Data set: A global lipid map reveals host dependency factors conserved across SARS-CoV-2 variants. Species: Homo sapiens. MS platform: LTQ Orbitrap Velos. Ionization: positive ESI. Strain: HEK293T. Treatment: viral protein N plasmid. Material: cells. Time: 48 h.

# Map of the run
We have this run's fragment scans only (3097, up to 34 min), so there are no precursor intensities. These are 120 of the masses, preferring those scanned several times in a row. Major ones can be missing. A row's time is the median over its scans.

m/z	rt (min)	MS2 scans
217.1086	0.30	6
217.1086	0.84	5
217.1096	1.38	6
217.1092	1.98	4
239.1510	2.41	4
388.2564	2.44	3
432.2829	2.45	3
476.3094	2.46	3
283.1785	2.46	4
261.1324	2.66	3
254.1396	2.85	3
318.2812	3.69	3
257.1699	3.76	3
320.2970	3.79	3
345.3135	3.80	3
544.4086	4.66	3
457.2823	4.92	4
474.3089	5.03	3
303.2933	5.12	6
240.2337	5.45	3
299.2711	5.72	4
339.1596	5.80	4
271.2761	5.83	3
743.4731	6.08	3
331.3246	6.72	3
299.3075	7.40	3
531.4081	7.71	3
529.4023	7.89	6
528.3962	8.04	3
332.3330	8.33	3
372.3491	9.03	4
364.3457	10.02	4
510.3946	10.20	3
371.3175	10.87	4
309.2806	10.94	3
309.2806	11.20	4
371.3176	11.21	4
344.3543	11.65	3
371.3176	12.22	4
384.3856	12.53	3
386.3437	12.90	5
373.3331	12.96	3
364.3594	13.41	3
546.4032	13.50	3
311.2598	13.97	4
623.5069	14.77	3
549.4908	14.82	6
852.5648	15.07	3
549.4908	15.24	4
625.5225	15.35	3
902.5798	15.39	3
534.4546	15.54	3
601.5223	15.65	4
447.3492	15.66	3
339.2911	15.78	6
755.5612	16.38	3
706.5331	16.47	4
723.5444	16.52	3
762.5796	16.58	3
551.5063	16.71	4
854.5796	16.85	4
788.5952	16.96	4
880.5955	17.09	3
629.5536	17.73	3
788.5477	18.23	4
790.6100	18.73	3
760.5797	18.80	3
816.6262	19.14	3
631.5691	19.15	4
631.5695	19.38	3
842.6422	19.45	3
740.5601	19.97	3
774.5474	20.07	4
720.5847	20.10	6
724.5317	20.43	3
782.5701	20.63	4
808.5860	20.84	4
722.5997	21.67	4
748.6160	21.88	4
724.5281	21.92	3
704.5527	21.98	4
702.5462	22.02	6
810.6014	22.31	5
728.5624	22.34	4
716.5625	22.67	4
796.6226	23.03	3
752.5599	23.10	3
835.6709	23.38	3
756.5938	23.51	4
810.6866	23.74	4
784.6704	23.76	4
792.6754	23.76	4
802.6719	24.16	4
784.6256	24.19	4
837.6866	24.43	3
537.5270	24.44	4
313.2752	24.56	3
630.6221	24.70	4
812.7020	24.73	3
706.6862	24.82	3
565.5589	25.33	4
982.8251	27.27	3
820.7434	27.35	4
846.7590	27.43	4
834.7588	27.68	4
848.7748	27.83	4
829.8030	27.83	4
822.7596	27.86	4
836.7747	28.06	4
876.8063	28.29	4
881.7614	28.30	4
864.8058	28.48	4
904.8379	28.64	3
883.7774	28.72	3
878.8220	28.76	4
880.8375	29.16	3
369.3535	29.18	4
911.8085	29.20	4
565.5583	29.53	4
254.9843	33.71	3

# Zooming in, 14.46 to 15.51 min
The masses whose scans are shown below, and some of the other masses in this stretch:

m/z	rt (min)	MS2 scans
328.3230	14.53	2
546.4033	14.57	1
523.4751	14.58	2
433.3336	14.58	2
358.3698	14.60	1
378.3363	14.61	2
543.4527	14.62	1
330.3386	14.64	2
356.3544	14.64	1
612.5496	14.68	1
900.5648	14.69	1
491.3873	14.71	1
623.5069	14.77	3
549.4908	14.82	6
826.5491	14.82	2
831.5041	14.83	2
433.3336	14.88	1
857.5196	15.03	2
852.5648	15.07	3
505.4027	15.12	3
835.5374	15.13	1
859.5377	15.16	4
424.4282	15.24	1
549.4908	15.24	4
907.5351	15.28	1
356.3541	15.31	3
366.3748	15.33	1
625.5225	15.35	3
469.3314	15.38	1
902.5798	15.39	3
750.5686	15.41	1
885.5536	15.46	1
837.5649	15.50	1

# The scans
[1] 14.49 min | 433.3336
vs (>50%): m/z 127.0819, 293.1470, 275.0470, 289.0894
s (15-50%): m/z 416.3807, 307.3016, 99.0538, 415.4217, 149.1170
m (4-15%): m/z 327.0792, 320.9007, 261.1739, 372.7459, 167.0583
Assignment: Ion formula probably C27H45O4+. A better scan would help confirm this. Some main peaks are unassigned, so the spectrum may be mixed.

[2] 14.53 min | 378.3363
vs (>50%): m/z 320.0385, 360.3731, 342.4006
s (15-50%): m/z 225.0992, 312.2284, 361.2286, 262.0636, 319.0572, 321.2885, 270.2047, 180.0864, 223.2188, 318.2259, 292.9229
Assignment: The ion is C22H45NNaO2+. Another ion of the same compound would help confirm this. Some main peaks are unassigned, so the spectrum may be mixed.

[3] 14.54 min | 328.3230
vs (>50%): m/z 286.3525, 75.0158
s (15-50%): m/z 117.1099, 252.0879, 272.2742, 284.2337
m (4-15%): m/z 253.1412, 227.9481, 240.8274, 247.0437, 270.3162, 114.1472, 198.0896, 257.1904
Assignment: The ion is C20H42NO2+. Some main peaks are unassigned, so the spectrum may be mixed.

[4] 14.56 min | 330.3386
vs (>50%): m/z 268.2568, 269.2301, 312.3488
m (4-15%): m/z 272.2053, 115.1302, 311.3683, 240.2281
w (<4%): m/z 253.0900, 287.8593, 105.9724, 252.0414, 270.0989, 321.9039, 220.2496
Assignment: Ion formula probably C20H44NO2+. A better scan would help confirm this. Some main peaks are unassigned, so the spectrum may be mixed.

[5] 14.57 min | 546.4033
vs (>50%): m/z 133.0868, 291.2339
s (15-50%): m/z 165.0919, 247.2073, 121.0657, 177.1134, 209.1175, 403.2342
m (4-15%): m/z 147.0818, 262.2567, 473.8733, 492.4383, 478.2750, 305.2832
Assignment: [M+NH4]+ of C29H52O8; a weak lead is CCCCCCCCCc1ccc(OCCOCCOCCOCCOCCOCCOCCO)cc1 or something close to it. Confidence 0.51.
Chance of each structure for C29H52O8 [M+NH4]+: CCCCCCCCCc1ccc(OCCOCCOCCOCCOCCOCCOCCO)cc1 (0.21); CCCCCCC(C)(C)c1ccc(OCCOCCOCCOCCOCCOCCOCCO)cc1 (0.17); something else (0.62)
Peaks: 121.0657 C8H9O+; 147.0818 C10H11O+; 165.0919 C10H13O2+; 209.1175 C12H17O3+; 247.2073 C17H27O+; 291.2339 C19H31O2+; 403.2342 C20H35O8+ (C9H21N lost)

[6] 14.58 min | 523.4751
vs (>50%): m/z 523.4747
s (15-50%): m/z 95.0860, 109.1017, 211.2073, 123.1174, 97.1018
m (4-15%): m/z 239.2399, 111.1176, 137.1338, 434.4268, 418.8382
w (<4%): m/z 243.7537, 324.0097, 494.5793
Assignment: Ion formula probably C33H63O4+.
Peaks: 95.0860 C7H11+; 97.1018 C7H13+; 109.1017 C8H13+; 111.1176 C8H15+; 123.1174 C9H15+; 137.1338 C10H17+; 211.2073 C14H27O+; 523.4747 C33H63O4+ (precursor)

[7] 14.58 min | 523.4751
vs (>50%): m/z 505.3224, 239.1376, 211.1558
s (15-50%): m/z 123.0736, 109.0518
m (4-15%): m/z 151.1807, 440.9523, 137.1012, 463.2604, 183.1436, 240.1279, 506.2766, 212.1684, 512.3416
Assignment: The ion is C33H63O4+. A better scan would help confirm this. Some main peaks are unassigned, so the spectrum may be mixed.

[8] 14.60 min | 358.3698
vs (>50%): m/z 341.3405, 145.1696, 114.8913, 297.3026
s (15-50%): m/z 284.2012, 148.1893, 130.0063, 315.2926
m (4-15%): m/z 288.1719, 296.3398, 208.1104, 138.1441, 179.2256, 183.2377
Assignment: Ion formula probably C22H48NO2+.

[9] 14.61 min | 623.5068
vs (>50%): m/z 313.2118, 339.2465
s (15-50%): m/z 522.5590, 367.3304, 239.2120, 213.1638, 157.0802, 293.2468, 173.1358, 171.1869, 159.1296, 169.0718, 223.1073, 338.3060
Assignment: Ion formula probably C41H67O4+. A better scan would help confirm this. Some main peaks are unassigned, so the spectrum may be mixed.

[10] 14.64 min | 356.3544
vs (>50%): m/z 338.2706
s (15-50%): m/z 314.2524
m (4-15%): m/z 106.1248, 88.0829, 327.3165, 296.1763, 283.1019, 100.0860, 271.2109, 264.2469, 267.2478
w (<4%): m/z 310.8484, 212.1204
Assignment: Ion formula probably C22H46NO2+. Some main peaks are unassigned, so the spectrum may be mixed.

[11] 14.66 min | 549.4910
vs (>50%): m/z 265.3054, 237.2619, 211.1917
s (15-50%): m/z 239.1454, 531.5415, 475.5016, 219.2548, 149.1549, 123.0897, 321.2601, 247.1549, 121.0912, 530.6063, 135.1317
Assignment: Ion formula probably C35H65O4+. A better scan would help confirm this. Some main peaks are unassigned, so the spectrum may be mixed.

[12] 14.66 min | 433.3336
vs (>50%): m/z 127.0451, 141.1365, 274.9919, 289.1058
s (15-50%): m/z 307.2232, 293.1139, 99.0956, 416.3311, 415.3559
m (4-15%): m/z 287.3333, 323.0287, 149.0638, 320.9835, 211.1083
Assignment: Ion formula probably C27H45O4+. A better scan would help confirm this. Some main peaks are unassigned, so the spectrum may be mixed.

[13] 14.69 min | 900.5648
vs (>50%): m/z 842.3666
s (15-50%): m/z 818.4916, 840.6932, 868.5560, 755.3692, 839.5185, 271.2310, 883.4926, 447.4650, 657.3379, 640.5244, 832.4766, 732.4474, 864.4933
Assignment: Ion formula probably C47H83NO13P+. A better scan would help confirm this. Some main peaks are unassigned, so the spectrum may be mixed.

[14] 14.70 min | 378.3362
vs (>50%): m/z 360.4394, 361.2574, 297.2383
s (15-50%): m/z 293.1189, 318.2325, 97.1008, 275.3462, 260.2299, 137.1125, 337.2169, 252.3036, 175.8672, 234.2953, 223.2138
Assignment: Ion formula probably C22H45NNaO2+. Another ion of the same compound would help confirm this. Some main peaks are unassigned, so the spectrum may be mixed.

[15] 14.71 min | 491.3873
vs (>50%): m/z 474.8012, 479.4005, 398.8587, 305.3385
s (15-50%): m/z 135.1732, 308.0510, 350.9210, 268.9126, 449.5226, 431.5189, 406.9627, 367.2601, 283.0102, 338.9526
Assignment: Ion formula probably C29H51N2O4+. A better scan would help confirm this. Some main peaks are unassigned, so the spectrum may be mixed.

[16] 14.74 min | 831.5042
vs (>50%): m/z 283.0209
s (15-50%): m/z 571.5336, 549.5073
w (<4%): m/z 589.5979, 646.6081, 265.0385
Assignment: A weak lead: PI 32:1, C41H77O13P, [M+Na]+. Confidence 0.53.
Peaks: 283.0209 C6H13NaO9P+; 549.5073 C39H65O+; 571.5336 C35H71O5+

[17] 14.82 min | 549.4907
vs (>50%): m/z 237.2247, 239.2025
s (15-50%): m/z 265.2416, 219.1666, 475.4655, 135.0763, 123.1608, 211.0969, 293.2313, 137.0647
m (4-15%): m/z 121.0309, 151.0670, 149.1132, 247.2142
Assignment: Ion formula probably C35H65O4+. Some main peaks are unassigned, so the spectrum may be mixed.

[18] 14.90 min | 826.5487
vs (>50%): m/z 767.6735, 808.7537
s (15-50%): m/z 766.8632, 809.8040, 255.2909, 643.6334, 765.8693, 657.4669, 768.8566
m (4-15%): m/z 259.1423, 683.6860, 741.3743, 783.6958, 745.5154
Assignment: Appears at about the same time as scan 16, and the two masses fit one molecule, C41H77O13P, as [M+Na]+ there and [M+NH4]+ here. That would make the ion C41H81NO13P+.

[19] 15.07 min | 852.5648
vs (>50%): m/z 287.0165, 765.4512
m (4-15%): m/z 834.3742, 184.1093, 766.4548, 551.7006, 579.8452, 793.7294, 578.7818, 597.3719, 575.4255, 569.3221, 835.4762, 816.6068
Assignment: Ion formula probably C48H79NNaO10+. Another ion of the same compound would help confirm this.

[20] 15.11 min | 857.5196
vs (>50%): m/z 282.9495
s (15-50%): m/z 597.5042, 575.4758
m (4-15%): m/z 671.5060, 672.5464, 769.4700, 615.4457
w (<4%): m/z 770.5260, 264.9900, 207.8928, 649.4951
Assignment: Ion formula probably C43H79NaO13P+. A better scan would help confirm this. Confidence 0.73.
Peaks: 282.9495 C6H4O11P+; 671.5060 C38H72O7P+ (C5H7NaO6 lost); 769.4700 C41H70O11P+

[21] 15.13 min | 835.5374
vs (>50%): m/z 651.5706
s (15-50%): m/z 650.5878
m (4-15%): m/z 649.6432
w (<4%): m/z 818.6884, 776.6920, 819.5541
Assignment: Ion formula probably C43H80O13P+. A better scan would help confirm this.

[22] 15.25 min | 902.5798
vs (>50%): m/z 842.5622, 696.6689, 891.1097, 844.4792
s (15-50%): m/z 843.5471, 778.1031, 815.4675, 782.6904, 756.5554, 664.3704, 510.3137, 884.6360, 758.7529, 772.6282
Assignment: Ion formula probably C47H85NO13P+. Some main peaks are unassigned, so the spectrum may be mixed.

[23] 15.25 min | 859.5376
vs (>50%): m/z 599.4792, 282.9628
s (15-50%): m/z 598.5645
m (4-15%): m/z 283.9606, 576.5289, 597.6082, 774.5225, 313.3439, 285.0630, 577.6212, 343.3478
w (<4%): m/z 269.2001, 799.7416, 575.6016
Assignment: Ion C45H80O13P+, likely [M+H]+ of C45H79O13P; structure open. A better scan would help confirm this. Confidence 0.75.
Peaks: 285.0630 C12H13O8+

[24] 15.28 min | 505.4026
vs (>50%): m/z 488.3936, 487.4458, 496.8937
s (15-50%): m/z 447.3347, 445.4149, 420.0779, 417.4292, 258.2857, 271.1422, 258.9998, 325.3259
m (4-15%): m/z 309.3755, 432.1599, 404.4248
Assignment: Ion formula probably C30H53N2O4+. A better scan would help confirm this. Some main peaks are unassigned, so the spectrum may be mixed.

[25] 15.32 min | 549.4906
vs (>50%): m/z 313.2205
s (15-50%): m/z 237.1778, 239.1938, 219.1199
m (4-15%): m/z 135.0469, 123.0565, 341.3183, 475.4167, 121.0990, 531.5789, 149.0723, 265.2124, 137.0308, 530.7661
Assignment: The ion is C35H65O4+. A better scan would help confirm this. Some main peaks are unassigned, so the spectrum may be mixed.

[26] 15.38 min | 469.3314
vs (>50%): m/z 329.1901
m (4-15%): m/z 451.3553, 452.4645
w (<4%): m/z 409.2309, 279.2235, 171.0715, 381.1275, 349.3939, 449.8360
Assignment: Ion formula probably C28H46NaO4+. Another ion of the same compound would help confirm this. Some main peaks are unassigned, so the spectrum may be mixed.

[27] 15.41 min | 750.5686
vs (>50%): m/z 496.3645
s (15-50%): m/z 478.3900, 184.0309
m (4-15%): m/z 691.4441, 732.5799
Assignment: Ion formula probably C40H81NO9P+. A better scan would help confirm this.

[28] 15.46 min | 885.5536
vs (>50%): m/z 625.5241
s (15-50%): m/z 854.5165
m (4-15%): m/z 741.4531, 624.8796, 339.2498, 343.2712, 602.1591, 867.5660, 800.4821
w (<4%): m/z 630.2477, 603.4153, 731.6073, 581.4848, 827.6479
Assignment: Ion C47H82O13P+, likely [M+H]+ of C47H81O13P; structure open. Confidence 0.80.
Peaks: 625.5241 C41H69O4+

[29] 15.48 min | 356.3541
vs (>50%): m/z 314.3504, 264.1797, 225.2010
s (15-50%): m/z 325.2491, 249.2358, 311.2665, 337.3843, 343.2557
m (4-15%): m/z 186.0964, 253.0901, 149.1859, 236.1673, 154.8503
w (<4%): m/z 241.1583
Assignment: The ion is C22H46NO2+. Some main peaks are unassigned, so the spectrum may be mixed.

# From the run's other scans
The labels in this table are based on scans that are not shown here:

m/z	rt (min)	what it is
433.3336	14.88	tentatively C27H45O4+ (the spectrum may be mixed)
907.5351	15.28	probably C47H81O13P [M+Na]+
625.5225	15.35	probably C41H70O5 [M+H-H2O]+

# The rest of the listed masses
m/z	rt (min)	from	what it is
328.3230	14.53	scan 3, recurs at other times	probably C20H42NO2+ (the spectrum may be mixed) (perhaps background, or a peak's tail)
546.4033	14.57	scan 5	tentatively CCCCCCCCCc1ccc(OCCOCCOCCOCCOCCOCCOCCO)cc1 or an isomer, C29H52O8 [M+NH4]+, usually a lab contaminant
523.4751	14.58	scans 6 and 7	tentatively C33H63O4+
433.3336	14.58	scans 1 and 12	tentatively C27H45O4+ (the spectrum may be mixed)
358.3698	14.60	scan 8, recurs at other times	tentatively C22H48NO2+ (perhaps background, or a peak's tail)
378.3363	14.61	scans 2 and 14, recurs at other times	probably C22H45NNaO2+ (the spectrum may be mixed) (perhaps background, or a peak's tail)
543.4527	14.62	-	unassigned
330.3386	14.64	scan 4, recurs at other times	tentatively C20H44NO2+ (the spectrum may be mixed) (perhaps background, or a peak's tail)
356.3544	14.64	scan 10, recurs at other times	tentatively C22H46NO2+ (the spectrum may be mixed) (perhaps background, or a peak's tail)
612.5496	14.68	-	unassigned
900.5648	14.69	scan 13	tentatively C47H83NO13P+ (the spectrum may be mixed)
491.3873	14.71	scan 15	tentatively C29H51N2O4+ (the spectrum may be mixed)
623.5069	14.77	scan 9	tentatively C41H67O4+ (the spectrum may be mixed)
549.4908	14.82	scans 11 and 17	tentatively C35H65O4+ (the spectrum may be mixed)
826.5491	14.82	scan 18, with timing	probably [M+NH4]+ of the molecule that gives 831.5041 (tentatively PI 32:1)
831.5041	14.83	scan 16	tentatively PI 32:1, C41H77O13P [M+Na]+
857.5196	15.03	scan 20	tentatively C43H79NaO13P+
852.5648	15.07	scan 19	tentatively C48H79NNaO10+
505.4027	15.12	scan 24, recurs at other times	tentatively C30H53N2O4+ (the spectrum may be mixed) (perhaps background, or a peak's tail)
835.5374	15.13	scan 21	tentatively C43H80O13P+
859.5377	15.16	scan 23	probably C45H79O13P [M+H]+
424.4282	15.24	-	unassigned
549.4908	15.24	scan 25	probably C35H65O4+ (the spectrum may be mixed)
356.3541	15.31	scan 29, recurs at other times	probably C22H46NO2+ (the spectrum may be mixed) (perhaps background, or a peak's tail)
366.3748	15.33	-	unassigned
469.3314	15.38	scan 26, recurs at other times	tentatively C28H46NaO4+ (the spectrum may be mixed) (perhaps background, or a peak's tail)
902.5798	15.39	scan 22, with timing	probably [M+NH4]+ of the molecule that gives 885.5536 (C47H81O13P)
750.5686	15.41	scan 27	tentatively C40H81NO9P+
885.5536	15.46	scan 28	probably C47H81O13P [M+H]+
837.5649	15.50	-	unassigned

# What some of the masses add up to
- At 14.83 min, 2 masses probably come from one molecule, tentatively PI 32:1 (C41H77O13P): 831.5041 [M+Na]+ and 826.5491 [M+NH4]+.
- At 15.46 min, 2 masses probably come from one molecule, C47H81O13P: 885.5536 [M+H]+ and 902.5798 [M+NH4]+.